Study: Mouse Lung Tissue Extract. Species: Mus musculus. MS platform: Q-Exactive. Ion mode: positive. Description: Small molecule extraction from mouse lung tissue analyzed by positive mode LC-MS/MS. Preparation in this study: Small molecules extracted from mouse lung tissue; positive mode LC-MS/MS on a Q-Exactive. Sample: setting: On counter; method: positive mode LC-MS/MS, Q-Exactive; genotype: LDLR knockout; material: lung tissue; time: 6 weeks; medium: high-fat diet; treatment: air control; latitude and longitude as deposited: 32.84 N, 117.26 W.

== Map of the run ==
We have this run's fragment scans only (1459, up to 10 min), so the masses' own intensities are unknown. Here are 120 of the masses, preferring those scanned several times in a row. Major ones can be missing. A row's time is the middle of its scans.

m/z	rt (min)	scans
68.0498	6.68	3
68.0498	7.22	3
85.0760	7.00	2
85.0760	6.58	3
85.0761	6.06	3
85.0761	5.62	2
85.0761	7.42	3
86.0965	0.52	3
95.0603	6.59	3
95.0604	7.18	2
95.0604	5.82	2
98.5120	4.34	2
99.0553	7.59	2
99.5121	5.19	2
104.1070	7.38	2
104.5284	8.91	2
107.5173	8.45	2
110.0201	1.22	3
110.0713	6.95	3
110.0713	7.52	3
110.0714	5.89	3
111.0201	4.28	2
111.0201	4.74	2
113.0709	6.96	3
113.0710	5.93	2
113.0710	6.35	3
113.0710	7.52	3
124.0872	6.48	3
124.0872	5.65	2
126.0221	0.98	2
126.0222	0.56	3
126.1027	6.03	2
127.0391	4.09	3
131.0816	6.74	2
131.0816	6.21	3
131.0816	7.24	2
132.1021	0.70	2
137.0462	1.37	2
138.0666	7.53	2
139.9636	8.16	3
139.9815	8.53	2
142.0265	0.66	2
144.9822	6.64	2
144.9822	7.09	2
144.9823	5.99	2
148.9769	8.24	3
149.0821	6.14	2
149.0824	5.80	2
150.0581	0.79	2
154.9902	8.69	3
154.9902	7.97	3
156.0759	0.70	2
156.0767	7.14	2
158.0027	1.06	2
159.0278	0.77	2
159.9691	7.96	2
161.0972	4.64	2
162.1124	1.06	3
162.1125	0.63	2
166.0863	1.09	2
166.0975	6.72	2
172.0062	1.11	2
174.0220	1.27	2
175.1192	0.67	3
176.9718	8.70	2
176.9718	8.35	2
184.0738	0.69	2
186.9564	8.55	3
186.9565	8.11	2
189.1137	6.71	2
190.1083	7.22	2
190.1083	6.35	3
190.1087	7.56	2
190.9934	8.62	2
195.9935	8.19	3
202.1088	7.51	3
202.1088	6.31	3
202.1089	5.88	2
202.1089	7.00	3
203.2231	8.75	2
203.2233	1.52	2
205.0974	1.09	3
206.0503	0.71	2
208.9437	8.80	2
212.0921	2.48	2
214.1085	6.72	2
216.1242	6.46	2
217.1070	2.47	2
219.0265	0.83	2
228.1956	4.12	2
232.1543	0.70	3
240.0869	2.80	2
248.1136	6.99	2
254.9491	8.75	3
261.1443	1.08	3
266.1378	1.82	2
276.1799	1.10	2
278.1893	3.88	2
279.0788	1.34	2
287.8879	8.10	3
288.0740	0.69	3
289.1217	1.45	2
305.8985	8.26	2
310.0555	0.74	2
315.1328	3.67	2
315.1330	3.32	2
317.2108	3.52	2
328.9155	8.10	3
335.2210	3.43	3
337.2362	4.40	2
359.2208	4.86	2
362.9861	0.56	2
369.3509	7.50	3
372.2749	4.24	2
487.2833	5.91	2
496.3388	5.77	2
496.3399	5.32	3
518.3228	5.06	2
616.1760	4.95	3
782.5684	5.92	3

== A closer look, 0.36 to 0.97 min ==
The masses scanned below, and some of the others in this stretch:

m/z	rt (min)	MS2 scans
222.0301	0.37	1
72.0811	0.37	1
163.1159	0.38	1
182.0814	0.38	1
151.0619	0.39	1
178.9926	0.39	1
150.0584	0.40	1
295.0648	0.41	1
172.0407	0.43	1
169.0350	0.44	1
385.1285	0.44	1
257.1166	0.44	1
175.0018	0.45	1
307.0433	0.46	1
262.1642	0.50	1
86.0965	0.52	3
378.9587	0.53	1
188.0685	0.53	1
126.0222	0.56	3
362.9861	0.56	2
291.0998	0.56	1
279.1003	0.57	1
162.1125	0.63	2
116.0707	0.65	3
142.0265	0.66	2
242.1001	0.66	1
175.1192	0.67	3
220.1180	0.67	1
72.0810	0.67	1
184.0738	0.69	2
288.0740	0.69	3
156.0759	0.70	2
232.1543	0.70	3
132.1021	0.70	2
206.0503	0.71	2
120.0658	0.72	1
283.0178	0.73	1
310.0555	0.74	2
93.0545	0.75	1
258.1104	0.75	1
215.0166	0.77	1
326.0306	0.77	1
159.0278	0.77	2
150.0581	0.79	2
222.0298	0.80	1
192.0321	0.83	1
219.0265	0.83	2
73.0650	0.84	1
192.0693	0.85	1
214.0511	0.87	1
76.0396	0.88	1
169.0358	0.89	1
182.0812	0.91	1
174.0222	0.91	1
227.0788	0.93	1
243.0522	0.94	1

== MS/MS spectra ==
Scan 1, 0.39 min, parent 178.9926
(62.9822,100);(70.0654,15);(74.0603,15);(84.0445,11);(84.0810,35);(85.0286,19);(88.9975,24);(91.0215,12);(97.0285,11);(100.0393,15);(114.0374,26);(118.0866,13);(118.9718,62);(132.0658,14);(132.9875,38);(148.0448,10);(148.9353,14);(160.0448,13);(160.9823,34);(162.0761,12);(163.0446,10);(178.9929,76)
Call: Losses from the precursor: H2O to 160.9823, CH2O2 to 132.9875, C2H4O2 to 118.9718. No confident formula. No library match.

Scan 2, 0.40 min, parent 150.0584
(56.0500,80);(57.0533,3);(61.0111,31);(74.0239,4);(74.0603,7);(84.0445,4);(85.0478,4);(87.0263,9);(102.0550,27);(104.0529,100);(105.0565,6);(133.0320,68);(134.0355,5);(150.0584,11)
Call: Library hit: Methionine; C5H11NO2S; [M+H]+; CSCCC(N)C(=O)O.
Peaks: 56.0500 = C3H6N+ (loss of C2H6O2S); 61.0111 = C2H5S+ (loss of C3H7NO2); 74.0239 = C2H4NO2+ (loss of C3H8S); 74.0603 = C3H8NO+ (loss of C2H4OS); 84.0445 = C4H6NO+; 87.0263 = C4H7S+ (loss of CH5NO2); 102.0550 = C4H8NO2+ (loss of CH4S); 104.0529 = C4H10NS+ (loss of CH2O2); 133.0320 = C5H9O2S+ (loss of NH3); 150.0584 = precursor

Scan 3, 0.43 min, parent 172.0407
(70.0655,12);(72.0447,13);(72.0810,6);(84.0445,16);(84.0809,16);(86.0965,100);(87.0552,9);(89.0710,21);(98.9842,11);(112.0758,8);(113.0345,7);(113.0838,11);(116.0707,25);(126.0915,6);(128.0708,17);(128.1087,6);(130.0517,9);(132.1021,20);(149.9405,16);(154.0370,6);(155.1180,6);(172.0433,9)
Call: Appears at about the same time as scan 2, and the two masses fit one molecule, C5H11NO2S, as [M+H]+ there and [M+Na]+ here. The ion is then C5H11NNaO2S+.

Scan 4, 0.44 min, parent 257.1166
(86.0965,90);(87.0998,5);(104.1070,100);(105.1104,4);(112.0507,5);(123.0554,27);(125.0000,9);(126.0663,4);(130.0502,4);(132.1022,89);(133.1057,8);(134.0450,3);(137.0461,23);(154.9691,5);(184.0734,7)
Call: Fragments with one fitting formula: 104.1070 C5H14NO+, 86.0965 C5H12N+. Candidate ion formulas, none certain: C8H21N2O5S+ 0.29. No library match.

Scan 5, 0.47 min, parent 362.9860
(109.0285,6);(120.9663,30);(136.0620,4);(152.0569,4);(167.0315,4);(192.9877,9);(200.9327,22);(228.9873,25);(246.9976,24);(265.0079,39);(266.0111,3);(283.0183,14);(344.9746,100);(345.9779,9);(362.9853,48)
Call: Likely formula C6H14O12P2 ([M+Na]+, ion C6H14NaO12P2+). (p = 0.99).
Peaks: 109.0285 = C6H5O2+; 192.9877 = C3H7NaO6P+ (loss of C3H7O6P); 200.9327 = H4NaO7P2+ (loss of C6H10O5); 228.9873 = CH11O9P2+ (loss of C5H3NaO3); 265.0079 = C6H11NaO8P+ (loss of H3PO4); 283.0183 = C6H13NaO9P+ (loss of HPO3); 344.9746 = C6H12NaO11P2+ (loss of H2O); 362.9853 = precursor
Candidates for C6H14O12P2 [M+Na]+, with the chance of each: 48% 1,6-di-O-phosphono-fructose, O=C(COP(=O)(O)O)C(O)C(O)C(O)COP(=O)(O)O; 13% Fosfructose, O=P(O)(O)OCC1OC(O)(COP(=O)(O)O)C(O)C1O; 5% O=C(COP(=O)(O)O)C(O)C(O)C(CO)OP(=O)(O)O; 4% O=C(CO)C(OP(=O)(O)O)C(O)C(O)COP(=O)(O)O; 30% not listed

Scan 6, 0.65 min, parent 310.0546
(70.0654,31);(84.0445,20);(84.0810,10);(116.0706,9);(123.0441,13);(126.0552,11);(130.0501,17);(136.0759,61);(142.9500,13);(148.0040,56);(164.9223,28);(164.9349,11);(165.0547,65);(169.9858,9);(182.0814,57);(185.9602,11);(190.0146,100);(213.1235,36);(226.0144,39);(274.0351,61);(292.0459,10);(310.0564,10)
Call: Best formula C13H11NO8 as [M+H]+; not identified further.
Peaks: 84.0445 = C4H6NO+; 123.0441 = C7H7O2+ (loss of C6H5NO6); 126.0552 = C6H8NO2+ (loss of C7H4O6); 130.0501 = C5H8NO3+ (loss of C8H4O5); 165.0547 = C9H9O3+ (loss of C4H3NO5); 274.0351 = C13H8NO6+ (loss of 2 H2O); 292.0459 = C13H10NO7+ (loss of H2O); 310.0564 = precursor

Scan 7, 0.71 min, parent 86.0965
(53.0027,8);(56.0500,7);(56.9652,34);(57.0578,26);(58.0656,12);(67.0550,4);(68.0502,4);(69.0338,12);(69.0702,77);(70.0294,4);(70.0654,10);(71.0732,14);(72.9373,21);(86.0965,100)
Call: Ion formula C5H12N+; adduct and structure open. Possibly formed in the source. (p = 1.00).
Peaks: 56.0500 = C3H6N+ (loss of C2H6); 58.0656 = C3H8N+ (loss of C2H4); 69.0702 = C5H9+ (loss of NH3); 70.0654 = C4H8N+ (loss of CH4); 86.0965 = precursor

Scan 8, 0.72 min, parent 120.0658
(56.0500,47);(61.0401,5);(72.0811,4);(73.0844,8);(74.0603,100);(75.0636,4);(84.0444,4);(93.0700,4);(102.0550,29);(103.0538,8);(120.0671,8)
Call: Likely formula C4H9NO3 ([M+H]+, ion C4H10NO3+). (p = 0.99).
Peaks: 56.0500 = C3H6N+ (loss of CH2O2 + H2O); 74.0603 = C3H8NO+ (loss of CH2O2); 102.0550 = C4H8NO2+ (loss of H2O)
Candidates for C4H9NO3 [M+H]+, with the chance of each: 16% threonine, CC(O)C(N)C(=O)O; 84% not listed

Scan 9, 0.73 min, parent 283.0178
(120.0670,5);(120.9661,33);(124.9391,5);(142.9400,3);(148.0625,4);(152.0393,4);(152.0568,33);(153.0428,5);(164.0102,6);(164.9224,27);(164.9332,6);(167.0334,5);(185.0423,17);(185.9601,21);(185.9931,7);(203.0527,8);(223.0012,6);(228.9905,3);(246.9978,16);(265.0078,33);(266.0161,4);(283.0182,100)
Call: Ion formula C6H13NaO9P+; adduct and structure open.

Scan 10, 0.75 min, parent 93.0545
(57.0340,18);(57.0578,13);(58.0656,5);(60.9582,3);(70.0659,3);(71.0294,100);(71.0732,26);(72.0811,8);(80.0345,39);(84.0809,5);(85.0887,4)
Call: Ion formula C3H9O3+; adduct and structure open. Much of the strong signal is not assigned to this ion.

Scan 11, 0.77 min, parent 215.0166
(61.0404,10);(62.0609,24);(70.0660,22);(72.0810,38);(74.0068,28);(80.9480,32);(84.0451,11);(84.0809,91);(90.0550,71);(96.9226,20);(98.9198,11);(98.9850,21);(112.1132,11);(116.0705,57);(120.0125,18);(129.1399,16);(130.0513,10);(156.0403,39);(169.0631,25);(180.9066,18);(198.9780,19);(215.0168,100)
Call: No confident formula. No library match.

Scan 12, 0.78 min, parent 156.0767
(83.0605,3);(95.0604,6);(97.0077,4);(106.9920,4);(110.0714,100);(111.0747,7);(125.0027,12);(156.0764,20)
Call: [M+H]+ of C6H9N3O2, probably histidine, NC(Cc1c[nH]cn1)C(=O)O. (p = 0.78).
Peaks: 95.0604 = C5H7N2+ (loss of CH3NO2); 110.0714 = C5H8N3+ histidine immonium; 156.0764 = precursor
Candidates for C6H9N3O2 [M+H]+, with the chance of each: 78% histidine, NC(Cc1c[nH]cn1)C(=O)O; 22% not listed

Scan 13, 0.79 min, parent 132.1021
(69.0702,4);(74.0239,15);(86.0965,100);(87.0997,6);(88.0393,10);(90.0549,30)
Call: [M+H]+ of C6H13NO2; a weak lead is Leucine, CC(C)CC(N)C(=O)O or something close to it. (p = 0.64).
Peaks: 74.0239 = C2H4NO2+ (loss of C4H10); 86.0965 = C5H12N+ (loss of CH2O2); 88.0393 = C3H6NO2+ (loss of C3H8); 90.0549 = C3H8NO2+ (loss of C3H6)

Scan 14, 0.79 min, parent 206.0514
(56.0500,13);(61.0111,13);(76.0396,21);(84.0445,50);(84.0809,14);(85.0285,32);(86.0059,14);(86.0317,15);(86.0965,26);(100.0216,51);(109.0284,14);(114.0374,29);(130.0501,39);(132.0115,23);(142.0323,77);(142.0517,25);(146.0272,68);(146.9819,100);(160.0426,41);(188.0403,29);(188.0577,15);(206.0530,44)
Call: Losses from the precursor: H2O to 188.0403. No confident formula. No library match.

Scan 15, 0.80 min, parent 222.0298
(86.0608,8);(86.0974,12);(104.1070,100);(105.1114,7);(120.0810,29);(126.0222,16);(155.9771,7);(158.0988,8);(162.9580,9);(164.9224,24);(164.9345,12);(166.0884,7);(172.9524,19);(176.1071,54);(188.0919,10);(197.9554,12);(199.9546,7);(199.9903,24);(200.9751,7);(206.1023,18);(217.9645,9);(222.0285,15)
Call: Best ion formula, uncertain: C5H14KNO4P+. Much of the strong signal is not assigned to this ion.

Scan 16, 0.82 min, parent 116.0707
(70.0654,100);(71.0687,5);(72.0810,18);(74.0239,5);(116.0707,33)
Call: Ion formula C5H10NO2+; adduct and structure open. (p = 1.00). Likely class: Carboxylic acids and derivatives. Possibly formed in the source.
Peaks: 70.0654 = C4H8N+ (loss of CH2O2); 72.0810 = C4H10N+ (loss of CO2); 74.0239 = C2H4NO2+ (loss of C3H6); 116.0707 = precursor

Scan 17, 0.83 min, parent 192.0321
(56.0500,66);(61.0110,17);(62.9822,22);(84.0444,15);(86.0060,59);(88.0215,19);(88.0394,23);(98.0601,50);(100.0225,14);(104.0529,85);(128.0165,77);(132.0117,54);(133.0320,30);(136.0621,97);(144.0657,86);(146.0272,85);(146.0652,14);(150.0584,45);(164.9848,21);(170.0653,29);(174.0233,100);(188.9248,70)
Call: Likely formula C6H9NO4S ([M+H]+, ion C6H10NO4S+). (p = 0.71).
Peaks: 56.0500 = C3H6N+ (loss of C3H4O4S); 61.0110 = C2H5S+ (loss of C4H5NO4); 84.0444 = C4H6NO+ (loss of C2H4O3S); 86.0060 = C3H4NS+ (loss of C3H6O4); 88.0215 = C3H6NS+ (loss of C3H4O4); 88.0394 = C3H6NO2+ (loss of C3H4O2S); 98.0601 = C5H8NO+ (loss of CH2O3S); 100.0225 = C4H6NS+ (loss of C2H4O4); 104.0529 = C4H10NS+ (loss of C2O4); 128.0165 = C5H6NOS+ (loss of CH2O2 + H2O); 132.0117 = C4H6NO2S+ (loss of C2H4O2); 133.0320 = C5H9O2S+ (loss of CHNO2); 144.0657 = C6H10NO3+ (loss of OS); 146.0272 = C5H8NO2S+ (loss of CH2O2); 174.0233 = C6H8NO3S+ (loss of H2O)
Candidates for C6H9NO4S [M+H]+, with the chance of each: 15% 2-(carboxymethyl)-1,3-thiazolidine-4-carboxylic acid, O=C(O)CC1NC(C(=O)O)CS1; 85% not listed

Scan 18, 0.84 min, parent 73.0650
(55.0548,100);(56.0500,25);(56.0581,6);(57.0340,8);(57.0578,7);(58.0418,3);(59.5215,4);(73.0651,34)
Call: Likely formula C4H8O ([M+H]+, ion C4H9O+). (p = 0.99).
Peaks: 55.0548 = C4H7+ (loss of H2O); 57.0340 = C3H5O+ (loss of CH4); 73.0651 = precursor
Candidates for C4H8O [M+H]+, with the chance of each: 39% 2-methylpropanal, CC(C)C=O; 11% Butanone, CCC(C)=O; 50% not listed

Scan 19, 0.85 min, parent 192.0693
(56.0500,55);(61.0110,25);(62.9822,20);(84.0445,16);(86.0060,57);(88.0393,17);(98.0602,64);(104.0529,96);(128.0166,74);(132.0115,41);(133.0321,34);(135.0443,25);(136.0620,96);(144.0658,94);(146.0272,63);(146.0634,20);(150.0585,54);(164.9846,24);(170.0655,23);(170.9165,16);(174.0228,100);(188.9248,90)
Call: [M+H]+ of C7H13NO3S, probably N-acetyl-dl-methionine, CSCCC(NC(C)=O)C(=O)O. (p = 0.85). Likely class: Carboxylic acids and derivatives.
Peaks: 56.0500 = C3H6N+ (loss of C4H8O3S); 61.0110 = C2H5S+ (loss of C5H9NO3); 84.0445 = C4H6NO+ (loss of C3H8O2S); 86.0060 = C3H4NS+ (loss of C4H10O3); 88.0393 = C3H6NO2+ (loss of C4H8OS); 98.0602 = C5H8NO+ (loss of C2H6O2S); 104.0529 = C4H10NS+ (loss of C3H4O3); 128.0166 = C5H6NOS+; 132.0115 = C4H6NO2S+ (loss of C3H8O); 133.0321 = C5H9O2S+ (piece *C(CCSC)C(=O)O); 144.0658 = C6H10NO3+ (loss of CH4S); 146.0272 = C5H8NO2S+ (loss of C2H6O); 146.0634 = C6H12NOS+ (loss of CH2O2); 150.0585 = C5H12NO2S+ (loss of C2H2O)
Candidates for C7H13NO3S [M+H]+, with the chance of each: 85% N-acetyl-dl-methionine, CSCCC(NC(C)=O)C(=O)O; 15% not listed

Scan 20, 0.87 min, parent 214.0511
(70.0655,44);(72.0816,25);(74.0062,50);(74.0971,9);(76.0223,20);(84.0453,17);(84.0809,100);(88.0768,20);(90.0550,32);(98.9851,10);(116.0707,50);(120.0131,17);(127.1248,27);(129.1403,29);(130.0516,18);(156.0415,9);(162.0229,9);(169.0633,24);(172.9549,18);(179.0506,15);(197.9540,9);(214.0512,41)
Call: Elutes with scan 19, and together they fit one molecule, C7H13NO3S, as [M+H]+ there and [M+Na]+ here. [M+Na]+ of C7H13NO3S, probably N-acetyl-dl-methionine, CSCCC(NC(C)=O)C(=O)O. This ion alone may not settle the call. (p = 0.79).
Peaks: 70.0655 = C4H8N+ (loss of C3H5NaO3S); 72.0816 = C4H10N+ (loss of C3H3NaO3S); 74.0062 = C2H4NS+ (loss of C5H9NaO3); 74.0971 = C4H12N+ (loss of C3HNaO3S); 76.0223 = C2H6NS+ (loss of C5H7NaO3); 84.0453 = C4H6NO+ (loss of C3H7NaO2S); 84.0809 = C5H10N+ (loss of C2H3NaO3S); 88.0768 = C4H10NO+ (loss of C3H3NaO2S); 90.0550 = C3H8NO2+ (loss of C4H5NaOS); 116.0707 = C5H10NO2+ (loss of C2H3NaOS); 162.0229 = C5H8NO3S+ (loss of C2H5Na); 214.0512 = precursor

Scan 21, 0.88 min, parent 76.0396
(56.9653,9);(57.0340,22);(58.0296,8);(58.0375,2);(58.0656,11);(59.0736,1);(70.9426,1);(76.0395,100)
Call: Ion formula C2H6NO2+; adduct and structure open.

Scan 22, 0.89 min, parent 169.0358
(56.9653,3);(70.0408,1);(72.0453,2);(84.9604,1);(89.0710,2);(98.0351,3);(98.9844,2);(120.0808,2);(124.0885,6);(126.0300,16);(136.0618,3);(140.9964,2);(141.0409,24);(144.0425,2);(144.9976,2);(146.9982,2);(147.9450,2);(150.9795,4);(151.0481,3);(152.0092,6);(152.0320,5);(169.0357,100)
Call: [M+H]+ of C5H4N4O3, probably Uric acid, O=c1[nH]c(=O)c2[nH]c(O)nc2[nH]1. (p = 0.81).
Peaks: 98.0351 = C3H4N3O+ (loss of C2HNO2); 126.0300 = C4H4N3O2+ (loss of HNCO); 141.0409 = C4H5N4O2+ (loss of CO); 152.0320 = C5H4N4O2+•; 169.0357 = precursor
Candidates for C5H4N4O3 [M+H]+, with the chance of each: 81% Uric acid, O=c1[nH]c(=O)c2[nH]c(O)nc2[nH]1; 19% not listed

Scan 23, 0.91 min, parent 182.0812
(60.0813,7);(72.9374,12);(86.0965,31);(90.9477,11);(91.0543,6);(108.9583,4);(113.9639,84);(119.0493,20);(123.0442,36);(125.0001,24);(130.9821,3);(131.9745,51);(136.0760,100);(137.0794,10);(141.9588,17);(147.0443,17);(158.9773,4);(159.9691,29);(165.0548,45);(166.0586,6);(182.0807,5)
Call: C9H11NO3, seen as [M+H]+; assigned to Tyrosine, NC(Cc1ccc(O)cc1)C(=O)O.

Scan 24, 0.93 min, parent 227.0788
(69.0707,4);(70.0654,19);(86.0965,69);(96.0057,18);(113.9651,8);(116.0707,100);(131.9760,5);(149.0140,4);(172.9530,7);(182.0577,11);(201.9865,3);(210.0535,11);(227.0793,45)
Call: [M+Na]+ of C11H12N2O2, probably Tryptophan, NC(Cc1c[nH]c2ccccc12)C(=O)O. This ion alone may not settle the call. (p = 0.79).
Peaks: 70.0654 = C4H8N+ (loss of C7H4NNaO2); 96.0057 = C2H3NNaO2+ (loss of C9H9N); 116.0707 = C5H10NO2+ (loss of C6H2NNa); 182.0577 = C10H9NNaO+ (loss of CH3NO); 210.0535 = C11H9NNaO2+ (loss of NH3); 227.0793 = precursor

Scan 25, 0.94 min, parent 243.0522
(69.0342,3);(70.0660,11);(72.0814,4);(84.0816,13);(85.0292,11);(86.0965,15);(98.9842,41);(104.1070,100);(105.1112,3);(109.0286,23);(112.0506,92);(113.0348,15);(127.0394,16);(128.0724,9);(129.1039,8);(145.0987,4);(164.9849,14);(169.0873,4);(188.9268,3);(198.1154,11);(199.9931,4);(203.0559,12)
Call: Elutes with scan 24, and together they fit one molecule, C11H12N2O2, as [M+Na]+ there and [M+K]+ here. Without that clue: Fragments with one fitting formula: 85.0292 C4H5O2+, 84.0816 C5H10N+, 70.0660 C4H8N+. No confident formula. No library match.

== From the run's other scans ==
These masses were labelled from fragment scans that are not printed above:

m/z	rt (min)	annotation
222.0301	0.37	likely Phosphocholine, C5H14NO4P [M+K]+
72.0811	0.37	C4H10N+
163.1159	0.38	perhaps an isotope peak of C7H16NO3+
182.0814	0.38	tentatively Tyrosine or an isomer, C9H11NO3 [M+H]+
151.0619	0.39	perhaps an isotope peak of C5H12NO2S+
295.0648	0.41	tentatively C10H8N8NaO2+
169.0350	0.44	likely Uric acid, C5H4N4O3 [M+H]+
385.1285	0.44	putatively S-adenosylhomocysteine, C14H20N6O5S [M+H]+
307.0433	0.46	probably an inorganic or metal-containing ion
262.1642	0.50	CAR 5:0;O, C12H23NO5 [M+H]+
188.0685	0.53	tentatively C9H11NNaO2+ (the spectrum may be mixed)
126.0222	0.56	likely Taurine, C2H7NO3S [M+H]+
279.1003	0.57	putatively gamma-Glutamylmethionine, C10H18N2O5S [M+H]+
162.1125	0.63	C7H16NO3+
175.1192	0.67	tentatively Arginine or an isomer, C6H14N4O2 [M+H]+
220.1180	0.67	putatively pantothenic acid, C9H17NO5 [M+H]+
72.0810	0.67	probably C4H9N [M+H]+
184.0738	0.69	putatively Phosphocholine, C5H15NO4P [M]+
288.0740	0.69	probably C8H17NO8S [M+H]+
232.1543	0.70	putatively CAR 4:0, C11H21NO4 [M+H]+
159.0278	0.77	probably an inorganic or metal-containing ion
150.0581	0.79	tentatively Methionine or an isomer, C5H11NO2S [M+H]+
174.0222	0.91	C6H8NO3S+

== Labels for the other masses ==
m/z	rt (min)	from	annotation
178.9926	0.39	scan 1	unknown
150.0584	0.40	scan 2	putatively Methionine, C5H11NO2S [M+H]+
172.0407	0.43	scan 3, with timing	probably [M+Na]+ of the molecule that gives 150.0584 (putatively Methionine)
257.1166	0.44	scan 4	unknown
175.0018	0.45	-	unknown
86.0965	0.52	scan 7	C5H12N+
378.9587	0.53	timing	probably [M+K]+ of the molecule that gives 362.9861 (C6H14O12P2)
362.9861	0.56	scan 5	probably C6H14O12P2 [M+Na]+
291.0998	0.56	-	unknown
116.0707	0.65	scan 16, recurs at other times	C5H10NO2+ (perhaps background, or a peak's tail)
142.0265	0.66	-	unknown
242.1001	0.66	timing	probably [M+Na]+ of the molecule that gives 220.1180 (putatively pantothenic acid)
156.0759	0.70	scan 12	likely histidine, C6H9N3O2 [M+H]+
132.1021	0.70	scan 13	tentatively Leucine or an isomer, C6H13NO2 [M+H]+
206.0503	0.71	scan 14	unknown
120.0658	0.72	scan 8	probably C4H9NO3 [M+H]+
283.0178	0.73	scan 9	probably C6H13NaO9P+
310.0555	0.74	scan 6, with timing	probably C13H11NO8 [M+H]+, though it may just be [M+Na]+ of the molecule that gives 288.0740 (C8H17NO8S)
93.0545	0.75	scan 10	probably C3H9O3+ (the spectrum may be mixed)
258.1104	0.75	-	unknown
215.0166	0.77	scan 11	unknown
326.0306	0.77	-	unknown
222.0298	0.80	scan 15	tentatively C5H14KNO4P+ (the spectrum may be mixed)
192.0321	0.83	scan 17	probably C6H9NO4S [M+H]+
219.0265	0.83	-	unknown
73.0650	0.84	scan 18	probably C4H8O [M+H]+
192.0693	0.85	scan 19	likely N-acetyl-dl-methionine, C7H13NO3S [M+H]+
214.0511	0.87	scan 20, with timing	probably [M+Na]+ of the molecule that gives 192.0693 (likely N-acetyl-dl-methionine)
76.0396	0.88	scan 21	probably C2H6NO2+
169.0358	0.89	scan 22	likely Uric acid, C5H4N4O3 [M+H]+
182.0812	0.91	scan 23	likely Tyrosine, C9H11NO3 [M+H]+
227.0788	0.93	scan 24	likely Tryptophan, C11H12N2O2 [M+Na]+
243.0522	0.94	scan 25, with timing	probably [M+K]+ of the molecule that gives 227.0788 (likely Tryptophan)

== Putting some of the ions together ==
- At 0.40 min, 2 masses probably come from one molecule, putatively Methionine (C5H11NO2S): 150.0584 [M+H]+ and 172.0407 [M+Na]+.
- At 0.56 min, 2 masses probably come from one molecule, C6H14O12P2: 362.9861 [M+Na]+ and 378.9587 [M+K]+.
- At 0.67 min, 2 masses probably come from one molecule, putatively pantothenic acid (C9H17NO5): 220.1180 [M+H]+ and 242.1001 [M+Na]+.
- At 0.85 min, 2 masses probably come from one molecule, likely N-acetyl-dl-methionine (C7H13NO3S): 192.0693 [M+H]+ and 214.0511 [M+Na]+.
- At 0.93 min, 2 masses probably come from one molecule, likely Tryptophan (C11H12N2O2): 227.0788 [M+Na]+ and 243.0522 [M+K]+.